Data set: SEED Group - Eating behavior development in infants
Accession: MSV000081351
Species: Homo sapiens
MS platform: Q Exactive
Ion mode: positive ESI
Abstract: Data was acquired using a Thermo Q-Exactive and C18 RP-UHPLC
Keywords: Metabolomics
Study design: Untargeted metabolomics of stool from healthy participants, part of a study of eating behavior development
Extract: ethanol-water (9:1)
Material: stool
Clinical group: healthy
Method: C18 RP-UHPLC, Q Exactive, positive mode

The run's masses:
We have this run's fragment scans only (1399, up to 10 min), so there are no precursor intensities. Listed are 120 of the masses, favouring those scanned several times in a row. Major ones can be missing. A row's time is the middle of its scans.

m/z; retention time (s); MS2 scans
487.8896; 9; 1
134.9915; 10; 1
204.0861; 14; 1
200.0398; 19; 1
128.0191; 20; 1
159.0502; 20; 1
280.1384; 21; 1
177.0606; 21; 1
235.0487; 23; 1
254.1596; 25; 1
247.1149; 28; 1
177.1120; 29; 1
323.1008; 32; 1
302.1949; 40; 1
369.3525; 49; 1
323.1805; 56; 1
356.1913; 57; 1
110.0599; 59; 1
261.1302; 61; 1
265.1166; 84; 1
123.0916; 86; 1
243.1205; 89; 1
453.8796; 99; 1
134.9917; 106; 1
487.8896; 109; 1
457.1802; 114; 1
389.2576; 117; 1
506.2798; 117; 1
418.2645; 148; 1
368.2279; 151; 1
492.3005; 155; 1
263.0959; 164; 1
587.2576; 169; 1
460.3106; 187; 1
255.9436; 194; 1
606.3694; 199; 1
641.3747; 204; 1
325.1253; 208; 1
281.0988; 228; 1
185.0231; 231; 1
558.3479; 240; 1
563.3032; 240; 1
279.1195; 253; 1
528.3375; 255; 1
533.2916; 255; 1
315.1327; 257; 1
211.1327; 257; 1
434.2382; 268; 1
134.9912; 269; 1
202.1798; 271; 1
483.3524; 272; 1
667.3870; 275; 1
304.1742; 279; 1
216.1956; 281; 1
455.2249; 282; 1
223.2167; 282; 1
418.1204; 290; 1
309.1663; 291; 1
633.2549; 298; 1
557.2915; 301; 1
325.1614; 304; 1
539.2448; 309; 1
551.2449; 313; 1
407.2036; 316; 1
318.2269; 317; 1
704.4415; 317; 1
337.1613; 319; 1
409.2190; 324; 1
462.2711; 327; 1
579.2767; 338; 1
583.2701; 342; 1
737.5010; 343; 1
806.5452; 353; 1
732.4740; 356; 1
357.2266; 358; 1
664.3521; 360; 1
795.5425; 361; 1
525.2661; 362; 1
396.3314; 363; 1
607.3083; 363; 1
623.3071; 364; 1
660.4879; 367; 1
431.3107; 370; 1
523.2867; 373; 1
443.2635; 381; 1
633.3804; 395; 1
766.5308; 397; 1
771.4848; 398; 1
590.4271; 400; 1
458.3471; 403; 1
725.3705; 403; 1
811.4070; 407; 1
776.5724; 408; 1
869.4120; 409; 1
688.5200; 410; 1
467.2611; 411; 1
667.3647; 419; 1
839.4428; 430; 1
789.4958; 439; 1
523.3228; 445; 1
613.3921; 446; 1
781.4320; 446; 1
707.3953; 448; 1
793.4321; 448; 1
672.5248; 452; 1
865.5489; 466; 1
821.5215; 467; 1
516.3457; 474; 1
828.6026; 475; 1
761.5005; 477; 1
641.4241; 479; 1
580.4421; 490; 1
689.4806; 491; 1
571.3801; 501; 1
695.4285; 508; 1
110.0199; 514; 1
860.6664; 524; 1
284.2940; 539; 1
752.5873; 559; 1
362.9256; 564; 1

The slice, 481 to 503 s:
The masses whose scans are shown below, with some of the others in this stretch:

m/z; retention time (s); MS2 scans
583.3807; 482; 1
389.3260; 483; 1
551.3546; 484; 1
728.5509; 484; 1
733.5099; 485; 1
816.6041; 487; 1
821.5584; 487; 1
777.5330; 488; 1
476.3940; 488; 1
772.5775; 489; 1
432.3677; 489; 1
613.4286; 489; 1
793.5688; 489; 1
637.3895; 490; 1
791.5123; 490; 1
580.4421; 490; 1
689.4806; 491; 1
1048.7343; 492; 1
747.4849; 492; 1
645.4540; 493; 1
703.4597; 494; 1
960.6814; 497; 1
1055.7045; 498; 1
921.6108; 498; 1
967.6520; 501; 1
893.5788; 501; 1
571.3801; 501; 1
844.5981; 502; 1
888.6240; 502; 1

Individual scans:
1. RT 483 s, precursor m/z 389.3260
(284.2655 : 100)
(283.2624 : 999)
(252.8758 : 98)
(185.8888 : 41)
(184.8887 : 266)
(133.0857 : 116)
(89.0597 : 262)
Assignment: [M+H]+ of C22H44O5; a weak lead is 2-[2-(2-hydroxyethoxy)ethoxy]ethyl hexadecanoate, CCCCCCCCCCCCCCCC(=O)OCCOCCOCCO or something close to it. Likely class: Fatty Acyls.
Peak assignments:
- m/z 283.2624 C18H35O2+

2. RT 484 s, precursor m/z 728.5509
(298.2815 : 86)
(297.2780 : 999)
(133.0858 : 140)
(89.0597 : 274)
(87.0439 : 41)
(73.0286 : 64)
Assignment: Likely formula C37H74O12 ([M+NH4]+, ion C37H78NO12+).
Peak assignments:
- m/z 73.0286 C3H5O2+
- m/z 87.0439 C4H7O2+
- m/z 89.0597 C4H9O2+
- m/z 297.2780 C19H37O2+
Chance of each structure for C37H74O12 [M+NH4]+:
- CCCCCCCCCCCCCCCCC(=O)OCCOCCOCCOCCOCCOCCOCCOCCOCCOCCO (in silico): 19%
- not listed: 81%

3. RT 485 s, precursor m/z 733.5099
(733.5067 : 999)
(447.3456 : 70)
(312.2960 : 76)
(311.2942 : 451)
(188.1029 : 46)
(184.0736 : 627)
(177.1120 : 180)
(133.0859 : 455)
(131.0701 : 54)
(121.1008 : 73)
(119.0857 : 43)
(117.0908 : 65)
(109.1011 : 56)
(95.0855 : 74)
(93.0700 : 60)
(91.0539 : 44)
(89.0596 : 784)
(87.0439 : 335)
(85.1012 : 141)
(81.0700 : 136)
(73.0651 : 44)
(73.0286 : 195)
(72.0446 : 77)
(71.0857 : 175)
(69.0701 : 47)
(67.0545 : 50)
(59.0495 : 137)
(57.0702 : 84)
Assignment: By mass alone: 131.0701 C6H11O3+, 121.1008 C9H13+, 119.0857 C9H11+, 117.0908 C6H13O2+, 109.1011 C8H13+, 95.0855 C7H11+, 93.0700 C7H9+, 91.0539 C7H7+, 89.0596 C4H9O2+, 87.0439 C4H7O2+, 85.1012 C6H13+, 81.0700 C6H9+, 73.0651 C4H9O+, 73.0286 C3H5O2+, 72.0446 C3H6NO+, 71.0857 C5H11+, 69.0701 C5H9+, 67.0545 C5H7+, 59.0495 C3H7O+, 57.0702 C4H9+. Formula candidates: C39H73O12+, score 0.50; C38H74N2O9P+, score 0.09; C40H69N4O8+, score 0.09. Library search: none.

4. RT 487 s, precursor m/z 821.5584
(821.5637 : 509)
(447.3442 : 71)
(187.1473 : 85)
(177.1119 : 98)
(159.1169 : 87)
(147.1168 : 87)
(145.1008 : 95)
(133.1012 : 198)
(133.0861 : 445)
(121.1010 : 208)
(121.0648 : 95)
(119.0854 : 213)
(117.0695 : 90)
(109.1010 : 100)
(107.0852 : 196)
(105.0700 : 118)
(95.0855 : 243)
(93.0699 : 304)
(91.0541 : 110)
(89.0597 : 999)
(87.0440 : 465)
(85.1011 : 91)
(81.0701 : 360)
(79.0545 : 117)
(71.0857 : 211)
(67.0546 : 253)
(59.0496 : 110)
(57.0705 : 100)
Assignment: Likely formula C41H82O14 ([M+Na]+, ion C41H82NaO14+). Another ion of the same compound would help confirm this.
Peak assignments:
- m/z 57.0705 C4H9+
- m/z 59.0496 C3H7O+
- m/z 67.0546 C5H7+
- m/z 71.0857 C5H11+
- m/z 79.0545 C6H7+
- m/z 81.0701 C6H9+
- m/z 85.1011 C6H13+
- m/z 87.0440 C4H7O2+
- m/z 89.0597 C4H9O2+
- m/z 91.0541 C7H7+
- m/z 93.0699 C7H9+
- m/z 95.0855 C7H11+
- m/z 105.0700 C8H9+
- m/z 107.0852 C8H11+
- m/z 109.1010 C8H13+
- m/z 117.0695 C9H9+
- m/z 119.0854 C9H11+
- m/z 121.0648 C8H9O+
- m/z 121.1010 C9H13+
- m/z 145.1008 C11H13+
- m/z 147.1168 C11H15+
- m/z 159.1169 C12H15+
- m/z 177.1119 C8H17O4+
- m/z 187.1473 C14H19+
- m/z 821.5637 C41H82NaO14+ (precursor)

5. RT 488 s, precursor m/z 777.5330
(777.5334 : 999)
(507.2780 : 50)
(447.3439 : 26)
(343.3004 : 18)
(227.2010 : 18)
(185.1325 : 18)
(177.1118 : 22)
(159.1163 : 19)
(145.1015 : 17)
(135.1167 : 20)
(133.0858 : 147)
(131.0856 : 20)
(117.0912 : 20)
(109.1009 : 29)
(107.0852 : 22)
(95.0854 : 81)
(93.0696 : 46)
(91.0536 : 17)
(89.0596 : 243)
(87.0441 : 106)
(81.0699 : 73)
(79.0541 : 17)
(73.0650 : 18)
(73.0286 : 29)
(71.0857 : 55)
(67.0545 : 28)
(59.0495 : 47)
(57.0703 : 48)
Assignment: Likely formula C39H78O13 ([M+Na]+, ion C39H78NaO13+). Another ion of the same compound would help confirm this.
Peak assignments:
- m/z 57.0703 C4H9+
- m/z 59.0495 C3H7O+
- m/z 67.0545 C5H7+
- m/z 71.0857 C5H11+
- m/z 73.0286 C3H5O2+
- m/z 73.0650 C4H9O+
- m/z 79.0541 C6H7+
- m/z 81.0699 C6H9+
- m/z 87.0441 C4H7O2+
- m/z 89.0596 C4H9O2+
- m/z 91.0536 C7H7+
- m/z 93.0696 C7H9+
- m/z 95.0854 C7H11+
- m/z 107.0852 C8H11+
- m/z 109.1009 C8H13+
- m/z 117.0912 C6H13O2+
- m/z 131.0856 C10H11+
- m/z 135.1167 C10H15+
- m/z 145.1015 C11H13+
- m/z 159.1163 C12H15+
- m/z 177.1118 C8H17O4+
- m/z 185.1325 C14H17+
- m/z 227.2010 C14H27O2+
- m/z 343.3004 C24H39O+
- m/z 507.2780 C22H44NaO11+
- m/z 777.5334 C39H78NaO13+ (precursor)

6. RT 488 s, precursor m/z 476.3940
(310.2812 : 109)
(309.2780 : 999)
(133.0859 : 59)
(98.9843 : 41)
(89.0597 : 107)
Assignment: The ion is C26H54NO6+. Some main peaks are unassigned, so the spectrum may be mixed.

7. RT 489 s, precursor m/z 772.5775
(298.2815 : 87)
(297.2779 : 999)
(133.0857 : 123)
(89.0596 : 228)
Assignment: Elutes with scan 5, and together they fit one molecule, C39H78O13, as [M+Na]+ there and [M+NH4]+ here. That would make the ion C39H82NO13+.
Peak assignments:
- m/z 89.0596 C4H9O2+
- m/z 297.2779 C19H37O2+
Chance of each structure for C39H78O13 [M+NH4]+:
- CCCCCCCCCCCCCCCCC(=O)OCCOCCOCCOCCOCCOCCOCCOCCOCCOCCOCCO (in silico): 19%
- not listed: 81%

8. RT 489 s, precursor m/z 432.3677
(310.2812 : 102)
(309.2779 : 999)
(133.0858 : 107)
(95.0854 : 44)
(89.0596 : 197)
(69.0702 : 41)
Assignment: The ion is C24H50NO5+. Some main peaks are unassigned, so the spectrum may be mixed.

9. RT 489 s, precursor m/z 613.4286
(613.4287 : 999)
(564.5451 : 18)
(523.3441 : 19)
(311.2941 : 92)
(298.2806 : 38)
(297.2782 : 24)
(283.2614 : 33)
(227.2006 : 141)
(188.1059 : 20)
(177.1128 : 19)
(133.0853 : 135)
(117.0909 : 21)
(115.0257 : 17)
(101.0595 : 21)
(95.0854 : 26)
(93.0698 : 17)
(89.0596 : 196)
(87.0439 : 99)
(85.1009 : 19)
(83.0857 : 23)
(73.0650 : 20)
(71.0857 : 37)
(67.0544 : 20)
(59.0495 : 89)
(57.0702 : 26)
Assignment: Best ion formula, uncertain: C32H62NaO9+. Another ion of the same compound would help confirm this.
Peak assignments:
- m/z 57.0702 C4H9+
- m/z 59.0495 C3H7O+
- m/z 67.0544 C5H7+
- m/z 71.0857 C5H11+
- m/z 73.0650 C4H9O+
- m/z 83.0857 C6H11+
- m/z 85.1009 C6H13+
- m/z 87.0439 C4H7O2+
- m/z 93.0698 C7H9+
- m/z 95.0854 C7H11+
- m/z 101.0595 C5H9O2+
- m/z 117.0909 C6H13O2+
- m/z 227.2006 C14H27O2+
- m/z 297.2782 C19H37O2+
- m/z 311.2941 C20H39O2+
- m/z 613.4287 C32H62NaO9+ (precursor)

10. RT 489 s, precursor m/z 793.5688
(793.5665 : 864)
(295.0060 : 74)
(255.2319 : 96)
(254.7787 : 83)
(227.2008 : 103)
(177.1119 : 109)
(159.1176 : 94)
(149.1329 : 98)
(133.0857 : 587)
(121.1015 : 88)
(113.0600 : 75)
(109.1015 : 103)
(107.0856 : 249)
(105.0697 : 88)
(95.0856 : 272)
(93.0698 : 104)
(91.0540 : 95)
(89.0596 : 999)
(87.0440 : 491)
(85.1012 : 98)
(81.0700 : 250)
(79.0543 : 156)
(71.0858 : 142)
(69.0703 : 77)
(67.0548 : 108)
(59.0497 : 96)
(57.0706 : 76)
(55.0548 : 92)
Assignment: By mass alone: 149.1329 C11H17+, 121.1015 C9H13+, 113.0600 C6H9O2+, 109.1015 C8H13+, 107.0856 C8H11+, 105.0697 C8H9+, 95.0856 C7H11+, 93.0698 C7H9+, 91.0540 C7H7+, 89.0596 C4H9O2+, 87.0440 C4H7O2+, 85.1012 C6H13+, 81.0700 C6H9+, 79.0543 C6H7+, 71.0858 C5H11+, 69.0703 C5H9+, 67.0548 C5H7+, 59.0497 C3H7O+, 55.0548 C4H7+. No formula scored well. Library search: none.

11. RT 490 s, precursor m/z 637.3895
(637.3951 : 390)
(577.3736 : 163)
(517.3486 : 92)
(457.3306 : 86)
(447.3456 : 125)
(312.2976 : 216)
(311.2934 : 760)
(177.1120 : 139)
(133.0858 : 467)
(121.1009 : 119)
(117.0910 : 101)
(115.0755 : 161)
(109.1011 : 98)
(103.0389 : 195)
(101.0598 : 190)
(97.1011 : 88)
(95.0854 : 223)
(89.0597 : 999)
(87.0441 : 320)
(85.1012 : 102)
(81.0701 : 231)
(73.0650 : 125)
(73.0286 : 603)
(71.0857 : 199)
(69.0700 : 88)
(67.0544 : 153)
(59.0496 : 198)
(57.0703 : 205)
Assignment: Best ion formula, uncertain: C33H58NaO10+. The call may need more than this one scan.
Peak assignments:
- m/z 57.0703 C4H9+
- m/z 59.0496 C3H7O+
- m/z 67.0544 C5H7+
- m/z 69.0700 C5H9+
- m/z 71.0857 C5H11+
- m/z 73.0286 C3H5O2+
- m/z 73.0650 C4H9O+
- m/z 81.0701 C6H9+
- m/z 85.1012 C6H13+
- m/z 87.0441 C4H7O2+
- m/z 89.0597 C4H9O2+
- m/z 95.0854 C7H11+
- m/z 97.1011 C7H13+
- m/z 101.0598 C5H9O2+
- m/z 103.0389 C4H7O3+
- m/z 109.1011 C8H13+
- m/z 115.0755 C6H11O2+
- m/z 117.0910 C6H13O2+
- m/z 121.1009 C9H13+
- m/z 177.1120 C8H17O4+
- m/z 311.2934 C20H39O2+
- m/z 517.3486 C29H50NaO6+
- m/z 577.3736 C33H53O8+
- m/z 637.3951 C33H58NaO10+ (precursor)

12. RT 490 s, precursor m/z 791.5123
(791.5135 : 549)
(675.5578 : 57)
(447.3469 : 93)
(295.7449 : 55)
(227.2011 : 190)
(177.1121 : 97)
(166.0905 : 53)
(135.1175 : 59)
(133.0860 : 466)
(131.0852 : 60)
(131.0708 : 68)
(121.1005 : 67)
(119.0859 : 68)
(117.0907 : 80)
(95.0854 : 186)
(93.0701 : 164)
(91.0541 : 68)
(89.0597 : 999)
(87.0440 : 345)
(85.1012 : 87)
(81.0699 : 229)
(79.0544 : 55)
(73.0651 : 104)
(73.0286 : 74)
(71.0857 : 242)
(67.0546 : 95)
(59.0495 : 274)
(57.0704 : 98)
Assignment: By mass alone: 131.0852 C10H11+, 131.0708 C6H11O3+, 121.1005 C9H13+, 119.0859 C9H11+, 117.0907 C6H13O2+, 95.0854 C7H11+, 93.0701 C7H9+, 91.0541 C7H7+, 89.0597 C4H9O2+, 87.0440 C4H7O2+, 85.1012 C6H13+, 81.0699 C6H9+, 79.0544 C6H7+, 73.0651 C4H9O+, 73.0286 C3H5O2+, 71.0857 C5H11+, 67.0546 C5H7+, 59.0495 C3H7O+, 57.0704 C4H9+. No formula scored well. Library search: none.

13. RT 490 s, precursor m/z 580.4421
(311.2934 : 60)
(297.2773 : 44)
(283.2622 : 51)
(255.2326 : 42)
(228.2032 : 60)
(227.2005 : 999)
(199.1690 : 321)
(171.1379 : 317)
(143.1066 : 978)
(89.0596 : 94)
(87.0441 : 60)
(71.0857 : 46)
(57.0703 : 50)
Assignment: [M+NH4]+ of C30H58O9; probably CCCCCCCCCCCC(=O)OCCOCCOCCOCCOCCOCCOC(=O)CCCCC or a near isomer. Likely class: Glycerolipids.
Peak assignments:
- m/z 57.0703 C4H9+
- m/z 71.0857 C5H11+
- m/z 87.0441 C4H7O2+
- m/z 89.0596 C4H9O2+
- m/z 143.1066 C8H15O2+
- m/z 171.1379 C10H19O2+
- m/z 199.1690 C12H23O2+
- m/z 227.2005 C14H27O2+
- m/z 255.2326 C16H31O2+
- m/z 283.2622 C18H35O2+
- m/z 297.2773 C19H37O2+
- m/z 311.2934 C20H39O2+

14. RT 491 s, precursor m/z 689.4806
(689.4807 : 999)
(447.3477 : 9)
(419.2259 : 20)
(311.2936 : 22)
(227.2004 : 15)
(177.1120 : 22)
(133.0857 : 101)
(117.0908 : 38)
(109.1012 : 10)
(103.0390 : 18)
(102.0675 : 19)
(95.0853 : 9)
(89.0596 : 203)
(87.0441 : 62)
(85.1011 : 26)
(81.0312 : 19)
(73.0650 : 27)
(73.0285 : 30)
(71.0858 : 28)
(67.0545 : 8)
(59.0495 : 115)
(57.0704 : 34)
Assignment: By mass alone: 117.0908 C6H13O2+, 103.0390 C4H7O3+, 89.0596 C4H9O2+, 87.0441 C4H7O2+, 85.1011 C6H13+, 73.0650 C4H9O+, 73.0285 C3H5O2+, 71.0858 C5H11+, 59.0495 C3H7O+, 57.0704 C4H9+. Formula candidates: C37H69O11+, score 0.38. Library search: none.

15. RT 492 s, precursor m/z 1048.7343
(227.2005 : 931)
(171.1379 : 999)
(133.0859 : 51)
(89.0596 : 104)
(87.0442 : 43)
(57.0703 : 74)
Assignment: Likely formula C52H102O19 ([M+NH4]+, ion C52H106NO19+).
Peak assignments:
- m/z 57.0703 C4H9+
- m/z 87.0442 C4H7O2+
- m/z 89.0596 C4H9O2+
- m/z 171.1379 C10H19O2+
- m/z 227.2005 C14H27O2+
Chance of each structure for C52H102O19 [M+NH4]+:
- CCCCCCCCCCCC(=O)OCCOCCOCCOCCOCCOCCOCCOCCOCCOCCOCCOCCOCCOCCOCCOCCOC(=O)CCCCCCC (in silico): 19%
- not listed: 81%

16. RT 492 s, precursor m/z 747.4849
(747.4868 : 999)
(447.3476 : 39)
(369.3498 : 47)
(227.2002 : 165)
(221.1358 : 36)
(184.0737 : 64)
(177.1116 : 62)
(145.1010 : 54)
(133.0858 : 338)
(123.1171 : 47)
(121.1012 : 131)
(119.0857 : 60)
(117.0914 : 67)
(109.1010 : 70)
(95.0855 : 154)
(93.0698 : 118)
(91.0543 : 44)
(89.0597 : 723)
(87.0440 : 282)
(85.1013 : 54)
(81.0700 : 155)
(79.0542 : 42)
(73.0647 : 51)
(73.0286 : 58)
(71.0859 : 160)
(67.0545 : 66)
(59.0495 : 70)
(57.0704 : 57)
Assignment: Best ion formula, uncertain: C37H72NaO13+. Another ion of the same compound would help confirm this.
Peak assignments:
- m/z 57.0704 C4H9+
- m/z 59.0495 C3H7O+
- m/z 67.0545 C5H7+
- m/z 71.0859 C5H11+
- m/z 73.0286 C3H5O2+
- m/z 73.0647 C4H9O+
- m/z 79.0542 C6H7+
- m/z 81.0700 C6H9+
- m/z 85.1013 C6H13+
- m/z 87.0440 C4H7O2+
- m/z 89.0597 C4H9O2+
- m/z 91.0543 C7H7+
- m/z 93.0698 C7H9+
- m/z 95.0855 C7H11+
- m/z 109.1010 C8H13+
- m/z 117.0914 C6H13O2+
- m/z 119.0857 C9H11+
- m/z 121.1012 C9H13+
- m/z 123.1171 C9H15+
- m/z 145.1010 C11H13+
- m/z 177.1116 C8H17O4+
- m/z 227.2002 C14H27O2+
- m/z 747.4868 C37H72NaO13+ (precursor)

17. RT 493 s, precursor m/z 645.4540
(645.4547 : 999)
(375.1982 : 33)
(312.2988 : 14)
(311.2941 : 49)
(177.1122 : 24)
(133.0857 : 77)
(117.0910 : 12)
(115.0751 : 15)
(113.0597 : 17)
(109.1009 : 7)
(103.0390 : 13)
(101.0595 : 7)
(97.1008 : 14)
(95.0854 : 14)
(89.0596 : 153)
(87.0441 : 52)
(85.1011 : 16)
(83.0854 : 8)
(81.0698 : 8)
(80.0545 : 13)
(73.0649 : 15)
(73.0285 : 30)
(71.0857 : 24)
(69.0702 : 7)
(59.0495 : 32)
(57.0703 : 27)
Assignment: Likely formula C33H66O10 ([M+Na]+, ion C33H66NaO10+). Another ion of the same compound would help confirm this.
Peak assignments:
- m/z 57.0703 C4H9+
- m/z 59.0495 C3H7O+
- m/z 69.0702 C5H9+
- m/z 71.0857 C5H11+
- m/z 73.0285 C3H5O2+
- m/z 73.0649 C4H9O+
- m/z 81.0698 C6H9+
- m/z 83.0854 C6H11+
- m/z 85.1011 C6H13+
- m/z 87.0441 C4H7O2+
- m/z 89.0596 C4H9O2+
- m/z 95.0854 C7H11+
- m/z 97.1008 C7H13+
- m/z 101.0595 C5H9O2+
- m/z 103.0390 C4H7O3+
- m/z 109.1009 C8H13+
- m/z 113.0597 C6H9O2+
- m/z 115.0751 C6H11O2+
- m/z 117.0910 C6H13O2+
- m/z 177.1122 C8H17O4+
- m/z 311.2941 C20H39O2+
- m/z 375.1982 C16H32NaO8+
- m/z 645.4547 C33H66NaO10+ (precursor)

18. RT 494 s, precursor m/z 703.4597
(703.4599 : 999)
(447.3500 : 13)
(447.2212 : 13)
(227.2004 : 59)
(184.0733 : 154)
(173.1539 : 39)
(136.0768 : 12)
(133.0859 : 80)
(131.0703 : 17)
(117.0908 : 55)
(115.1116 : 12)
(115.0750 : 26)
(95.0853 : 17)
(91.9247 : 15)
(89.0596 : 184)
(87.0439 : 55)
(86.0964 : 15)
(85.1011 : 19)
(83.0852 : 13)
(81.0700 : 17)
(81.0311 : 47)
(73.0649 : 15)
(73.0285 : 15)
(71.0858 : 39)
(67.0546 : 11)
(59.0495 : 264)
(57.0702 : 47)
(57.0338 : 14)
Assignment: By mass alone: 173.1539 C10H21O2+, 131.0703 C6H11O3+, 117.0908 C6H13O2+, 115.0750 C6H11O2+, 95.0853 C7H11+, 89.0596 C4H9O2+, 87.0439 C4H7O2+, 86.0964 C5H12N+, 85.1011 C6H13+, 81.0700 C6H9+, 73.0649 C4H9O+, 73.0285 C3H5O2+, 71.0858 C5H11+, 59.0495 C3H7O+, 57.0702 C4H9+, 57.0338 C3H5O+. No formula scored well. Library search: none.

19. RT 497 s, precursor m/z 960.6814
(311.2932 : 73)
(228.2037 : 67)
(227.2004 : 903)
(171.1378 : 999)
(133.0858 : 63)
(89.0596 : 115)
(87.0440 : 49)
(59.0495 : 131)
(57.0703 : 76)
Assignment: By mass alone: 171.1378 C10H19O2+, 89.0596 C4H9O2+, 59.0495 C3H7O+, 57.0703 C4H9+. No formula scored well. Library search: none.

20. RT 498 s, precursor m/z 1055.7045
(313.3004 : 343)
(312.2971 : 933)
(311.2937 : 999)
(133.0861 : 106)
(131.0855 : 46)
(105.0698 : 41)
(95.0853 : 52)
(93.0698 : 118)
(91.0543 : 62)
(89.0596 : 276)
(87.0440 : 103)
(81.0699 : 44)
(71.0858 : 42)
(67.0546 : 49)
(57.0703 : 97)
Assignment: Likely formula C52H104O19 ([M+Na]+, ion C52H104NaO19+). Another ion of the same compound would help confirm this.
Peak assignments:
- m/z 57.0703 C4H9+
- m/z 67.0546 C5H7+
- m/z 71.0858 C5H11+
- m/z 81.0699 C6H9+
- m/z 87.0440 C4H7O2+
- m/z 89.0596 C4H9O2+
- m/z 91.0543 C7H7+
- m/z 93.0698 C7H9+
- m/z 95.0853 C7H11+
- m/z 105.0698 C8H9+
- m/z 131.0855 C10H11+
- m/z 311.2937 C20H39O2+

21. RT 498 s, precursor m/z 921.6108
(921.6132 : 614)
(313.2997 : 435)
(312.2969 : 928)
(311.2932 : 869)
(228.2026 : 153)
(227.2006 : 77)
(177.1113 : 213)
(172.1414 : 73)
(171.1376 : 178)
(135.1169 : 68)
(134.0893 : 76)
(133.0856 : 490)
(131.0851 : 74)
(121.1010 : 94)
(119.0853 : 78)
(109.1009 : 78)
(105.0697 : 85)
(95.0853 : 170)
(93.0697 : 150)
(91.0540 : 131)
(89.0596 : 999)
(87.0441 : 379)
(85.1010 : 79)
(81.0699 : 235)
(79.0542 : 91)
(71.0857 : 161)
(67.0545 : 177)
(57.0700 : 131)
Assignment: Likely formula C46H90O16 ([M+Na]+, ion C46H90NaO16+). Another ion of the same compound would help confirm this.
Peak assignments:
- m/z 57.0700 C4H9+
- m/z 67.0545 C5H7+
- m/z 71.0857 C5H11+
- m/z 79.0542 C6H7+
- m/z 81.0699 C6H9+
- m/z 85.1010 C6H13+
- m/z 87.0441 C4H7O2+
- m/z 89.0596 C4H9O2+
- m/z 91.0540 C7H7+
- m/z 93.0697 C7H9+
- m/z 95.0853 C7H11+
- m/z 105.0697 C8H9+
- m/z 109.1009 C8H13+
- m/z 119.0853 C9H11+
- m/z 121.1010 C9H13+
- m/z 131.0851 C10H11+
- m/z 135.1169 C10H15+
- m/z 171.1376 C10H19O2+
- m/z 177.1113 C8H17O4+
- m/z 227.2006 C14H27O2+
- m/z 311.2932 C20H39O2+
- m/z 921.6132 C46H90NaO16+ (precursor)

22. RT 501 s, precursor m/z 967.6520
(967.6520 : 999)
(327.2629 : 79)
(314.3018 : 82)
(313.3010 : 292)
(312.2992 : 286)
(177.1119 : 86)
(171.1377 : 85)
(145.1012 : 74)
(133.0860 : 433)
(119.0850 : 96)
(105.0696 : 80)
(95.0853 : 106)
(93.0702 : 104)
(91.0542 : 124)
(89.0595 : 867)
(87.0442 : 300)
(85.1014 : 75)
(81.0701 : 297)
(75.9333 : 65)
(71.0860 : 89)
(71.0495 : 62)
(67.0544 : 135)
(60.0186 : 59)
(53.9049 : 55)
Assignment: Likely formula C48H96O17 ([M+Na]+, ion C48H96NaO17+). Another ion of the same compound would help confirm this.
Peak assignments:
- m/z 67.0544 C5H7+
- m/z 71.0495 C4H7O+
- m/z 71.0860 C5H11+
- m/z 81.0701 C6H9+
- m/z 85.1014 C6H13+
- m/z 87.0442 C4H7O2+
- m/z 89.0595 C4H9O2+
- m/z 91.0542 C7H7+
- m/z 93.0702 C7H9+
- m/z 95.0853 C7H11+
- m/z 105.0696 C8H9+
- m/z 119.0850 C9H11+
- m/z 145.1012 C11H13+
- m/z 171.1377 C10H19O2+
- m/z 177.1119 C8H17O4+
- m/z 967.6520 C48H96NaO17+ (precursor)

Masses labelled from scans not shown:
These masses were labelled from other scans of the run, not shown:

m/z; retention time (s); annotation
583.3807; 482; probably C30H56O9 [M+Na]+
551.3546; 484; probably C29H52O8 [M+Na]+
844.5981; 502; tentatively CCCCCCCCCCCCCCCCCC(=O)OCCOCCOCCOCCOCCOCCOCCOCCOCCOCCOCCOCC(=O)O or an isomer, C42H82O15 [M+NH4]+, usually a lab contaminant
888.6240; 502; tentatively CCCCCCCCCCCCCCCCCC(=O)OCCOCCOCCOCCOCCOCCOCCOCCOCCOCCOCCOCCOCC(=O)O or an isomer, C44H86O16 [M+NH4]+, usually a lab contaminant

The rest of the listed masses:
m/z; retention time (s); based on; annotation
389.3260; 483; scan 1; tentatively 2-[2-(2-hydroxyethoxy)ethoxy]ethyl hexadecanoate or an isomer, C22H44O5 [M+H]+, usually a lab contaminant
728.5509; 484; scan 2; probably C37H74O12 [M+NH4]+
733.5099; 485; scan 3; not assigned
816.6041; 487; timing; probably [M+NH4]+ of the molecule that gives 821.5584 (C41H82O14)
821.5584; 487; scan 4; probably C41H82O14 [M+Na]+
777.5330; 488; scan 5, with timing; probably [M+Na]+ of the molecule that gives 772.5775 (C39H78O13)
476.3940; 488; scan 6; probably C26H54NO6+ (the spectrum may be mixed)
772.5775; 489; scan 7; probably C39H78O13 [M+NH4]+
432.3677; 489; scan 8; probably C24H50NO5+ (the spectrum may be mixed)
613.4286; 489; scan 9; tentatively C32H62NaO9+
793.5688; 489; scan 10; not assigned
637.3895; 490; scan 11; tentatively C33H58NaO10+
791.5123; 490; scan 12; not assigned
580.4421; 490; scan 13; likely CCCCCCCCCCCC(=O)OCCOCCOCCOCCOCCOCCOC(=O)CCCCC or an isomer, C30H58O9 [M+NH4]+, usually a lab contaminant
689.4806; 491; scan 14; not assigned
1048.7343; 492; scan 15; probably C52H102O19 [M+NH4]+
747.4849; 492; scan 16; tentatively C37H72NaO13+
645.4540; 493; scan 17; probably C33H66O10 [M+Na]+
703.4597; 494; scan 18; not assigned
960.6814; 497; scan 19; not assigned
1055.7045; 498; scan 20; probably C52H104O19 [M+Na]+
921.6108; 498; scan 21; probably C46H90O16 [M+Na]+
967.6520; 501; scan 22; probably C48H96O17 [M+Na]+
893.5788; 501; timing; probably [M+Na]+ of the molecule that gives 888.6240 (C44H86O16), usually a lab contaminant
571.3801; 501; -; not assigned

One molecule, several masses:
- At 487 s, 2 masses probably come from one molecule, C41H82O14: 821.5584 [M+Na]+ and 816.6041 [M+NH4]+.
- At 489 s, 2 masses probably come from one molecule, C39H78O13: 772.5775 [M+NH4]+ and 777.5330 [M+Na]+.
- At 502 s, 2 masses probably come from one molecule, tentatively CCCCCCCCCCCCCCCCCC(=O)OCCOCCOCCOCCOCCOCCOCCOCCOCCOCCOCCOCCOCC(=O)O or an isomer (C44H86O16), usually a lab contaminant: 888.6240 [M+NH4]+ and 893.5788 [M+Na]+.